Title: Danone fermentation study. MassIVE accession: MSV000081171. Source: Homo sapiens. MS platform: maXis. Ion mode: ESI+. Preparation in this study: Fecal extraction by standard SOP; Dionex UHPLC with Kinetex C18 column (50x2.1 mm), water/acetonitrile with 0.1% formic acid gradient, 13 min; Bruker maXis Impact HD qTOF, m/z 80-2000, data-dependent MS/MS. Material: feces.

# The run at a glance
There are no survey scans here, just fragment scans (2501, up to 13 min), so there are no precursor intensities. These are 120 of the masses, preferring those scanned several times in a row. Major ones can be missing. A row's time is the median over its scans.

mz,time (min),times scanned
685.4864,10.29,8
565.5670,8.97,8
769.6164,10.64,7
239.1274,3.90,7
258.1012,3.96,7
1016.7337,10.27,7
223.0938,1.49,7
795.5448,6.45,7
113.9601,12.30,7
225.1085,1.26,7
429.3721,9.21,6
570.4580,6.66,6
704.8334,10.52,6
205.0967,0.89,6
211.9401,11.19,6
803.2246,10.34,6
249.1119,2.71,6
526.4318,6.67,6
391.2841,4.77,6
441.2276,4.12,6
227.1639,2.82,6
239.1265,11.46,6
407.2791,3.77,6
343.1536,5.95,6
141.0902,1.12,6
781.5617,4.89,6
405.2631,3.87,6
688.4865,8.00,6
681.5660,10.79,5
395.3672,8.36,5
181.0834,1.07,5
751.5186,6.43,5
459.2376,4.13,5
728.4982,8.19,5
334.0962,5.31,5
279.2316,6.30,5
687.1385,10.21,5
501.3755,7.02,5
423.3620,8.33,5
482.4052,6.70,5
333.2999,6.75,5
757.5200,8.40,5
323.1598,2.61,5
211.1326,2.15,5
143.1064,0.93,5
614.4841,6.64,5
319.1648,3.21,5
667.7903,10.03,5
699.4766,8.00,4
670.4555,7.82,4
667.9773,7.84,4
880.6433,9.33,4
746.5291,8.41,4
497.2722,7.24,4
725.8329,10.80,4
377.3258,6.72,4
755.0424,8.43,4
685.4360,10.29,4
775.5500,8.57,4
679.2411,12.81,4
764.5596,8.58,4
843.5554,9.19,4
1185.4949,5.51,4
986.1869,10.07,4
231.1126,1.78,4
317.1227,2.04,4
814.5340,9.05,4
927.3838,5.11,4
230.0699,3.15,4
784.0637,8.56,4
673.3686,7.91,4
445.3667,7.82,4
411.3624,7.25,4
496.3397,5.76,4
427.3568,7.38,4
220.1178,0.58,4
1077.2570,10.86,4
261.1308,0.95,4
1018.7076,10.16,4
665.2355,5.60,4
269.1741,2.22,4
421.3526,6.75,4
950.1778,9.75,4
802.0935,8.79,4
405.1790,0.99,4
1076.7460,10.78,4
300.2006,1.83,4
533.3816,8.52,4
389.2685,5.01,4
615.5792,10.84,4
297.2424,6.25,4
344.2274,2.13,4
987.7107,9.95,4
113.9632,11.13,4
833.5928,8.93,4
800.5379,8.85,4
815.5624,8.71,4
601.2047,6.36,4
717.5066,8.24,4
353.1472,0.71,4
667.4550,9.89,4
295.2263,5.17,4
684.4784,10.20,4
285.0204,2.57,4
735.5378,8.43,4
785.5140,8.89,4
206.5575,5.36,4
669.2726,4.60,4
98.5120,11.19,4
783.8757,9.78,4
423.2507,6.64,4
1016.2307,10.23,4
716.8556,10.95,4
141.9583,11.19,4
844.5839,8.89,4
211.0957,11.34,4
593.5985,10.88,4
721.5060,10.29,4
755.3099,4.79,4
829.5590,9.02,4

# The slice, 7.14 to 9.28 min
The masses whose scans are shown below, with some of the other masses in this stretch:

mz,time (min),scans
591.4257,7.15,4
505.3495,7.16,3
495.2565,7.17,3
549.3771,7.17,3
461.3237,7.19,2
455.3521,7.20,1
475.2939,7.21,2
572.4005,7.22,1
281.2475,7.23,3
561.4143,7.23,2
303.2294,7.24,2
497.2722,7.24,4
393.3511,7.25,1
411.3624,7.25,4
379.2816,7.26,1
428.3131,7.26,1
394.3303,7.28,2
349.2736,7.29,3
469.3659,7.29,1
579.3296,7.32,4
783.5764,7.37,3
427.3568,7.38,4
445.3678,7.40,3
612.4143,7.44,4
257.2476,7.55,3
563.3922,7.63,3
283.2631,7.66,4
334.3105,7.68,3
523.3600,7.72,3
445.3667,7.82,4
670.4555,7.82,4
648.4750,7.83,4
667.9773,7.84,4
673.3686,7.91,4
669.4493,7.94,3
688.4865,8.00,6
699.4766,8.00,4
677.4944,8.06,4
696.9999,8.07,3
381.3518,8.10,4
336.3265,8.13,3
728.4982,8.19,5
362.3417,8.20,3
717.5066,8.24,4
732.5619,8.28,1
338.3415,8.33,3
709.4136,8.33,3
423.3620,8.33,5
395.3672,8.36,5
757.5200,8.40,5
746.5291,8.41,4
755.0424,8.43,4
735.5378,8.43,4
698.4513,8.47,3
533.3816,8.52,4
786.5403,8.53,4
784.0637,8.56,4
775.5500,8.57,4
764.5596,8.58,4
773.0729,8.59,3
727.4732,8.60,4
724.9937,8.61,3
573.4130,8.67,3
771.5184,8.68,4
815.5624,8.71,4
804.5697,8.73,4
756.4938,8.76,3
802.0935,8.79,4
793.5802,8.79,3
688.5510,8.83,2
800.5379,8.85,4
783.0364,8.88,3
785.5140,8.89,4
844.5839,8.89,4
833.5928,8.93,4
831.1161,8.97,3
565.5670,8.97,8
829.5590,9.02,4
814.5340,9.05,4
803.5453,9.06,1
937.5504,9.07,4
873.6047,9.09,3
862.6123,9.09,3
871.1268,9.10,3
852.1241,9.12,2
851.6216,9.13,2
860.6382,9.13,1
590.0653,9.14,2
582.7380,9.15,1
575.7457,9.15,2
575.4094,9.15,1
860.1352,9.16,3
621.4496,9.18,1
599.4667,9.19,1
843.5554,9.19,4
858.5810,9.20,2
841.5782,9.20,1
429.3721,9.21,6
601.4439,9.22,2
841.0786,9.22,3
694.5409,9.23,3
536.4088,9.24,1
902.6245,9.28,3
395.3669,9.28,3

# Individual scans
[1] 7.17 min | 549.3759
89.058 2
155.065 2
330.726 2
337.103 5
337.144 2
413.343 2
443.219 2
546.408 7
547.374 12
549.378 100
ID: Best ion formula, uncertain: C32H53O7+. A better scan would help confirm this.

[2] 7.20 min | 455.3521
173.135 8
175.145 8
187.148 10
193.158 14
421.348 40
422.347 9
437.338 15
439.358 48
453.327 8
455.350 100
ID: Assigned ions: 193.158 C13H21O+, 187.148 C14H19+. Composition C30H47O3+; not identified further.

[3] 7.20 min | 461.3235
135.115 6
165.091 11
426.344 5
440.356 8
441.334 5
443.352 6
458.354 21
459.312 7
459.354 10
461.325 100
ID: Best ion formula, uncertain: C28H45O5+. A better scan would help confirm this.

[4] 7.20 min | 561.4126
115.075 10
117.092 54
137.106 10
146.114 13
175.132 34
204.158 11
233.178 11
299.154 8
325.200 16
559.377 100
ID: Best ion formula, uncertain: C34H57O6+. A better scan would help confirm this.

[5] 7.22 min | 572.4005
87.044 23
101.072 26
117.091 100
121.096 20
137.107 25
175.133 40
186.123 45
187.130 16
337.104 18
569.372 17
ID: Fragments with one fitting formula: 137.107 C8H13N2+, 121.096 C4H13N2O2+, 117.091 C6H13O2+, 87.044 C4H7O2+.

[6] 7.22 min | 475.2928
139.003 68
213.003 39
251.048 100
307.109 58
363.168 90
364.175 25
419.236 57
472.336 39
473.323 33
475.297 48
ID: Best ion formula, uncertain: C28H40N2NaO3+. A better scan would help confirm this.

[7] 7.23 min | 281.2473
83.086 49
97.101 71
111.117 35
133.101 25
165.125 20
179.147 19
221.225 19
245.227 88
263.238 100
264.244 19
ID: Precursor loses 2 H2O to 245.227, C2H4O2 to 221.225. Composition C18H33O2+; not identified further. A better scan would help confirm this.

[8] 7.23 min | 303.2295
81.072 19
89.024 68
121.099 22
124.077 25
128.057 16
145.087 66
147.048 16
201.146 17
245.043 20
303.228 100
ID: Best ion formula, uncertain: C18H32NaO2+. A better scan would help confirm this. Some main peaks are unassigned, so the spectrum may be mixed.

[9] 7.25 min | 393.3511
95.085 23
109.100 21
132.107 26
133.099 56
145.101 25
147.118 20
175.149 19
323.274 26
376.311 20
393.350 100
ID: Best ion formula, uncertain: C29H45+. A better scan would help confirm this.

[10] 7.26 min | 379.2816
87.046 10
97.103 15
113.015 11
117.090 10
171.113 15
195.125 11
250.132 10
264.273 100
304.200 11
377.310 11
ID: No annotation.

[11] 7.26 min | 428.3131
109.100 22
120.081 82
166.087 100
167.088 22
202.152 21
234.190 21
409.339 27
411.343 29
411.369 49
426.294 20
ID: Fragments with one fitting formula: 166.087 C9H12NO2+, 120.081 C8H10N+. Often a marker: 120.081 (phenylalanine immonium); isomers are possible.

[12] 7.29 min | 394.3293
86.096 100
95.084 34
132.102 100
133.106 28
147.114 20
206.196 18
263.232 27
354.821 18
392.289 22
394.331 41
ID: Composition C24H44NO3+; not identified further. A better scan would help confirm this.

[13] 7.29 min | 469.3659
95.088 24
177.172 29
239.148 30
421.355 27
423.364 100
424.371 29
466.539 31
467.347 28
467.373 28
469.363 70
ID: No confident match or formula.

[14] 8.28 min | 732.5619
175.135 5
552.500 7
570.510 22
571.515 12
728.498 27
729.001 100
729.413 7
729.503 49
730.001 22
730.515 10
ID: Precursor loses C6H10O5 to 570.510. Assigned product ions: 570.510 C34H68NO5+, 552.500 C34H66NO4+. Composition C40H78NO10+; not identified further. Some main peaks are unassigned, so the spectrum may be mixed.

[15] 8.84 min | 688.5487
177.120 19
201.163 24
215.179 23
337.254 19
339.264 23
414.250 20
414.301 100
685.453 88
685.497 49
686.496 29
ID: Fragment formulas: 414.301 C26H40NO3+, 215.179 C16H23+, 201.163 C15H21+. Best ion formula, uncertain: C42H74NO6+.

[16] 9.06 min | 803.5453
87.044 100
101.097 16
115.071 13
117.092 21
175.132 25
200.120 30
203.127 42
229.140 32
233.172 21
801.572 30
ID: Best ion formula, uncertain: C48H76NaO8+. A better scan would help confirm this. Confidence 0.70.

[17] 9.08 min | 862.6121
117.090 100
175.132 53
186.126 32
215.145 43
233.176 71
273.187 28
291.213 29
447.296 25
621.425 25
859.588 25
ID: Unassigned.

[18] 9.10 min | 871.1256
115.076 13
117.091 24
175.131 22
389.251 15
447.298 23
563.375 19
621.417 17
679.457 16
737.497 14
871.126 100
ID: Fragments with one fitting formula: 117.091 C6H13O2+, 115.076 C6H11O2+.

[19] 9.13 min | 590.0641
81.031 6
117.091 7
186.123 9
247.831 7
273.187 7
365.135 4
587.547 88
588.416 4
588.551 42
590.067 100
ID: Likely inorganic or metal-containing ion. Confidence 0.80.

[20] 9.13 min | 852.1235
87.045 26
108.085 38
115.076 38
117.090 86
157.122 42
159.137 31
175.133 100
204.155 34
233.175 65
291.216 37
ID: Fragments with one fitting formula: 115.076 C6H11O2+, 87.045 C4H7O2+.

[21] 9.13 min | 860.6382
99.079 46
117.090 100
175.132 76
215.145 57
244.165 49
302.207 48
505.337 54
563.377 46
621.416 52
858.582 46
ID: No annotation.

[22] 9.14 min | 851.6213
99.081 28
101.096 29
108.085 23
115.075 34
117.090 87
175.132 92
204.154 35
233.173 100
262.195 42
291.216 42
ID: Fragments with one fitting formula: 101.096 C6H13O+, 99.081 C6H11O+.

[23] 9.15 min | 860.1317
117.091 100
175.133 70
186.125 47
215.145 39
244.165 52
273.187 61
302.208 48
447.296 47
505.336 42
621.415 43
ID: Fragments with one fitting formula: 117.091 C6H13O2+.

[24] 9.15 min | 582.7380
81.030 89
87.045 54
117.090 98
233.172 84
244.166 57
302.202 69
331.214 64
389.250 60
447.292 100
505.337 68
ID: Fragments with one fitting formula: 87.045 C4H7O2+.

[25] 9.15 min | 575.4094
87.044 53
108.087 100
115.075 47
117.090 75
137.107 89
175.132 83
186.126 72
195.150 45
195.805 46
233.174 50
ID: Fragments with one fitting formula: 137.107 C8H13N2+, 87.044 C4H7O2+.

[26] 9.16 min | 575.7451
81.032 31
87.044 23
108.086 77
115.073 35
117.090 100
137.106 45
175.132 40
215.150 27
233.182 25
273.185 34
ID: Fragments with one fitting formula: 87.044 C4H7O2+.

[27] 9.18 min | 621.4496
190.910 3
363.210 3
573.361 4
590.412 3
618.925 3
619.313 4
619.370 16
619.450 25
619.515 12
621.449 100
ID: Best ion formula, uncertain: C38H62NaO5+. This ion alone may not settle the call.

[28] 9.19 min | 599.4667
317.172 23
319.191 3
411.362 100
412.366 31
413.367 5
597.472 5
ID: Best ion formula, uncertain: C38H63O5+. A better scan would help confirm this. Confidence 0.71.

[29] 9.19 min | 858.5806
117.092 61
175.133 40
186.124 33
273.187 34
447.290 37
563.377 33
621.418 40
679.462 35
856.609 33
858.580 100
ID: Unknown.

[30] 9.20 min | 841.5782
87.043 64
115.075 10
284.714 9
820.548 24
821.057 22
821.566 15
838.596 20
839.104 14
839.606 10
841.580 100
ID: Fragments with one fitting formula: 115.075 C6H11O2+, 87.043 C4H7O2+.

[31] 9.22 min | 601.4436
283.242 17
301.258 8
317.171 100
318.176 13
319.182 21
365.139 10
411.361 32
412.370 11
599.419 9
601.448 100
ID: Best ion formula, uncertain: C37H61O6+. A better scan would help confirm this.

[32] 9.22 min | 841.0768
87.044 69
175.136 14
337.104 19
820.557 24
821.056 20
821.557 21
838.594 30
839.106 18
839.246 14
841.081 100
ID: Fragments with one fitting formula: 87.044 C4H7O2+.

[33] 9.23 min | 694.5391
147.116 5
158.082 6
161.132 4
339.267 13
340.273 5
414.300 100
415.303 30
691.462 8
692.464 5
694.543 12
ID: Tentatively CCCCCC=CCC=CCCCCCCCC(=O)OC1CCC2(C)C(CCC3C2CC(O)C2(C)C(C(C)CCC(=O)NCC(=O)O)CCC32)C1 or a related isomer (C44H73NO6, [M+H-H2O]+). Confidence 0.55.

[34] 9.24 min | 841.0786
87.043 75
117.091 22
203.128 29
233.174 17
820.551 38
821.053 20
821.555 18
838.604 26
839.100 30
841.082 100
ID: Fragments with one fitting formula: 117.091 C6H13O2+, 87.043 C4H7O2+.

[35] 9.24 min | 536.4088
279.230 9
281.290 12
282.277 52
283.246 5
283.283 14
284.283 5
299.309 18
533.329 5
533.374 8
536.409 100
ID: Best ion formula, uncertain: C35H54NO3+. A better scan would help confirm this.

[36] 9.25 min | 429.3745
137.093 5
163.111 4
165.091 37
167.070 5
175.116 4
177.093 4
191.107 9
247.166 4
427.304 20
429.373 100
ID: Composition C29H49O2+; not identified further. A better scan would help confirm this. Confidence 0.97.

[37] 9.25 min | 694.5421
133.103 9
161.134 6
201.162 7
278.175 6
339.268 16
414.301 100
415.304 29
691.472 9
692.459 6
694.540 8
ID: Best ion formula, uncertain: C44H72NO5+. A better scan would help confirm this. Confidence 0.87.

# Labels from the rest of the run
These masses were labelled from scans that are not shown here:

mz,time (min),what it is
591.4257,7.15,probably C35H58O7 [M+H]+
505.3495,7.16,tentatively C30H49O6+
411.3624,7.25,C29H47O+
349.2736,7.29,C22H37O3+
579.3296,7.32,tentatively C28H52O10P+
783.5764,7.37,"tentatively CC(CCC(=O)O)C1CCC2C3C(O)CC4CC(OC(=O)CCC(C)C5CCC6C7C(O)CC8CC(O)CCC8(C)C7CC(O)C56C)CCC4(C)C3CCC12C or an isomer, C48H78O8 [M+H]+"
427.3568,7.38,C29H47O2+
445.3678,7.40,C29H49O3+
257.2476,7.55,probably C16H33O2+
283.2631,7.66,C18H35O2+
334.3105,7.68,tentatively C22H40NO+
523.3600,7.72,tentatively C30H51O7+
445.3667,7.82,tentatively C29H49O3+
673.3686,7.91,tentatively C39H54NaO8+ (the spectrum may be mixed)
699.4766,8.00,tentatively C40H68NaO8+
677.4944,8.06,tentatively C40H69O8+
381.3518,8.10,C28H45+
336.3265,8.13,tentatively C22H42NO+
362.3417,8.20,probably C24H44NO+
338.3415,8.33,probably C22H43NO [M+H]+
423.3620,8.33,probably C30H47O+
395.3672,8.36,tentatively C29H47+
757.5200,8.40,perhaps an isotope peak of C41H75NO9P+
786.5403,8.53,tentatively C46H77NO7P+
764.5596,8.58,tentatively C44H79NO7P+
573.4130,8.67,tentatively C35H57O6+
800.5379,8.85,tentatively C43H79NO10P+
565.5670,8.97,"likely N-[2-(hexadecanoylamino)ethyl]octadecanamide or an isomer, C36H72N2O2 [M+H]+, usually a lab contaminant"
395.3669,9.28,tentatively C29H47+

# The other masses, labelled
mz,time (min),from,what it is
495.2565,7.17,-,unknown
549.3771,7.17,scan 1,tentatively C32H53O7+
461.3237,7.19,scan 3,tentatively C28H45O5+
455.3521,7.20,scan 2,probably C30H47O3+
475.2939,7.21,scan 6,tentatively C28H40N2NaO3+
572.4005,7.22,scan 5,unknown
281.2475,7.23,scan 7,probably C18H33O2+
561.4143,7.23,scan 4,tentatively C34H57O6+
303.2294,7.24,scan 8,tentatively C18H32NaO2+ (the spectrum may be mixed)
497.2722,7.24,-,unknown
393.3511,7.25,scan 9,tentatively C29H45+
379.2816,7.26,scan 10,unknown
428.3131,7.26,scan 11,unknown
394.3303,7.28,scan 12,probably C24H44NO3+
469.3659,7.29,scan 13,unknown
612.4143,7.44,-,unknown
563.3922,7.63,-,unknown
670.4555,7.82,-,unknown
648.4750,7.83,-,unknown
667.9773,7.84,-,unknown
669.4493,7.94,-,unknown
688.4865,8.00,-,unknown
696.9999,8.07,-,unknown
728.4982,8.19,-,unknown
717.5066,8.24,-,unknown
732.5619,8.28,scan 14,probably C40H78NO10+ (the spectrum may be mixed)
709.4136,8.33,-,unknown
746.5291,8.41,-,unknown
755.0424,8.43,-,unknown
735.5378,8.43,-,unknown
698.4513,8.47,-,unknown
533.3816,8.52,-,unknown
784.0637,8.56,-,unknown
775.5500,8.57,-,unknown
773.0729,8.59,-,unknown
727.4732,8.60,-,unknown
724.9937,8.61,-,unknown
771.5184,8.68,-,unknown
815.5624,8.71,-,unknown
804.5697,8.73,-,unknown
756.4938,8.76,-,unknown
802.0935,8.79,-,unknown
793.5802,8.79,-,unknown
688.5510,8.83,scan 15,tentatively C42H74NO6+
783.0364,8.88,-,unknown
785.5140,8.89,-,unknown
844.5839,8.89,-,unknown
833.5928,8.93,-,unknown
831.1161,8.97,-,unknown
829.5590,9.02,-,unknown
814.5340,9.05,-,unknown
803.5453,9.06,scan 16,tentatively C48H76NaO8+
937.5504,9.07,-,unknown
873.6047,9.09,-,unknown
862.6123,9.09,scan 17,unknown
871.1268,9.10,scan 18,unknown
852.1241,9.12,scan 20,unknown
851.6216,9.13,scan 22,unknown
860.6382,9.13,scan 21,unknown
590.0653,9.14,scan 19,probably an inorganic or metal-containing ion
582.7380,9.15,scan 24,unknown
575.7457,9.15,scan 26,unknown
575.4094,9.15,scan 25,unknown
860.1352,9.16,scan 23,unknown
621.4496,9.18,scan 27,tentatively C38H62NaO5+
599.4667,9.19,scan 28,tentatively C38H63O5+
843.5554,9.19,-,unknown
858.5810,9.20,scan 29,unknown
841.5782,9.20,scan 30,unknown
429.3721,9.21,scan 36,probably C29H49O2+
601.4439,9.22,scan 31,tentatively C37H61O6+
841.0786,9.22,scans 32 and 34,unknown
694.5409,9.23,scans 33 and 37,"tentatively CCCCCC=CCC=CCCCCCCCC(=O)OC1CCC2(C)C(CCC3C2CC(O)C2(C)C(C(C)CCC(=O)NCC(=O)O)CCC32)C1 or an isomer, C44H73NO6 [M+H-H2O]+"
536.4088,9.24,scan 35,tentatively C35H54NO3+
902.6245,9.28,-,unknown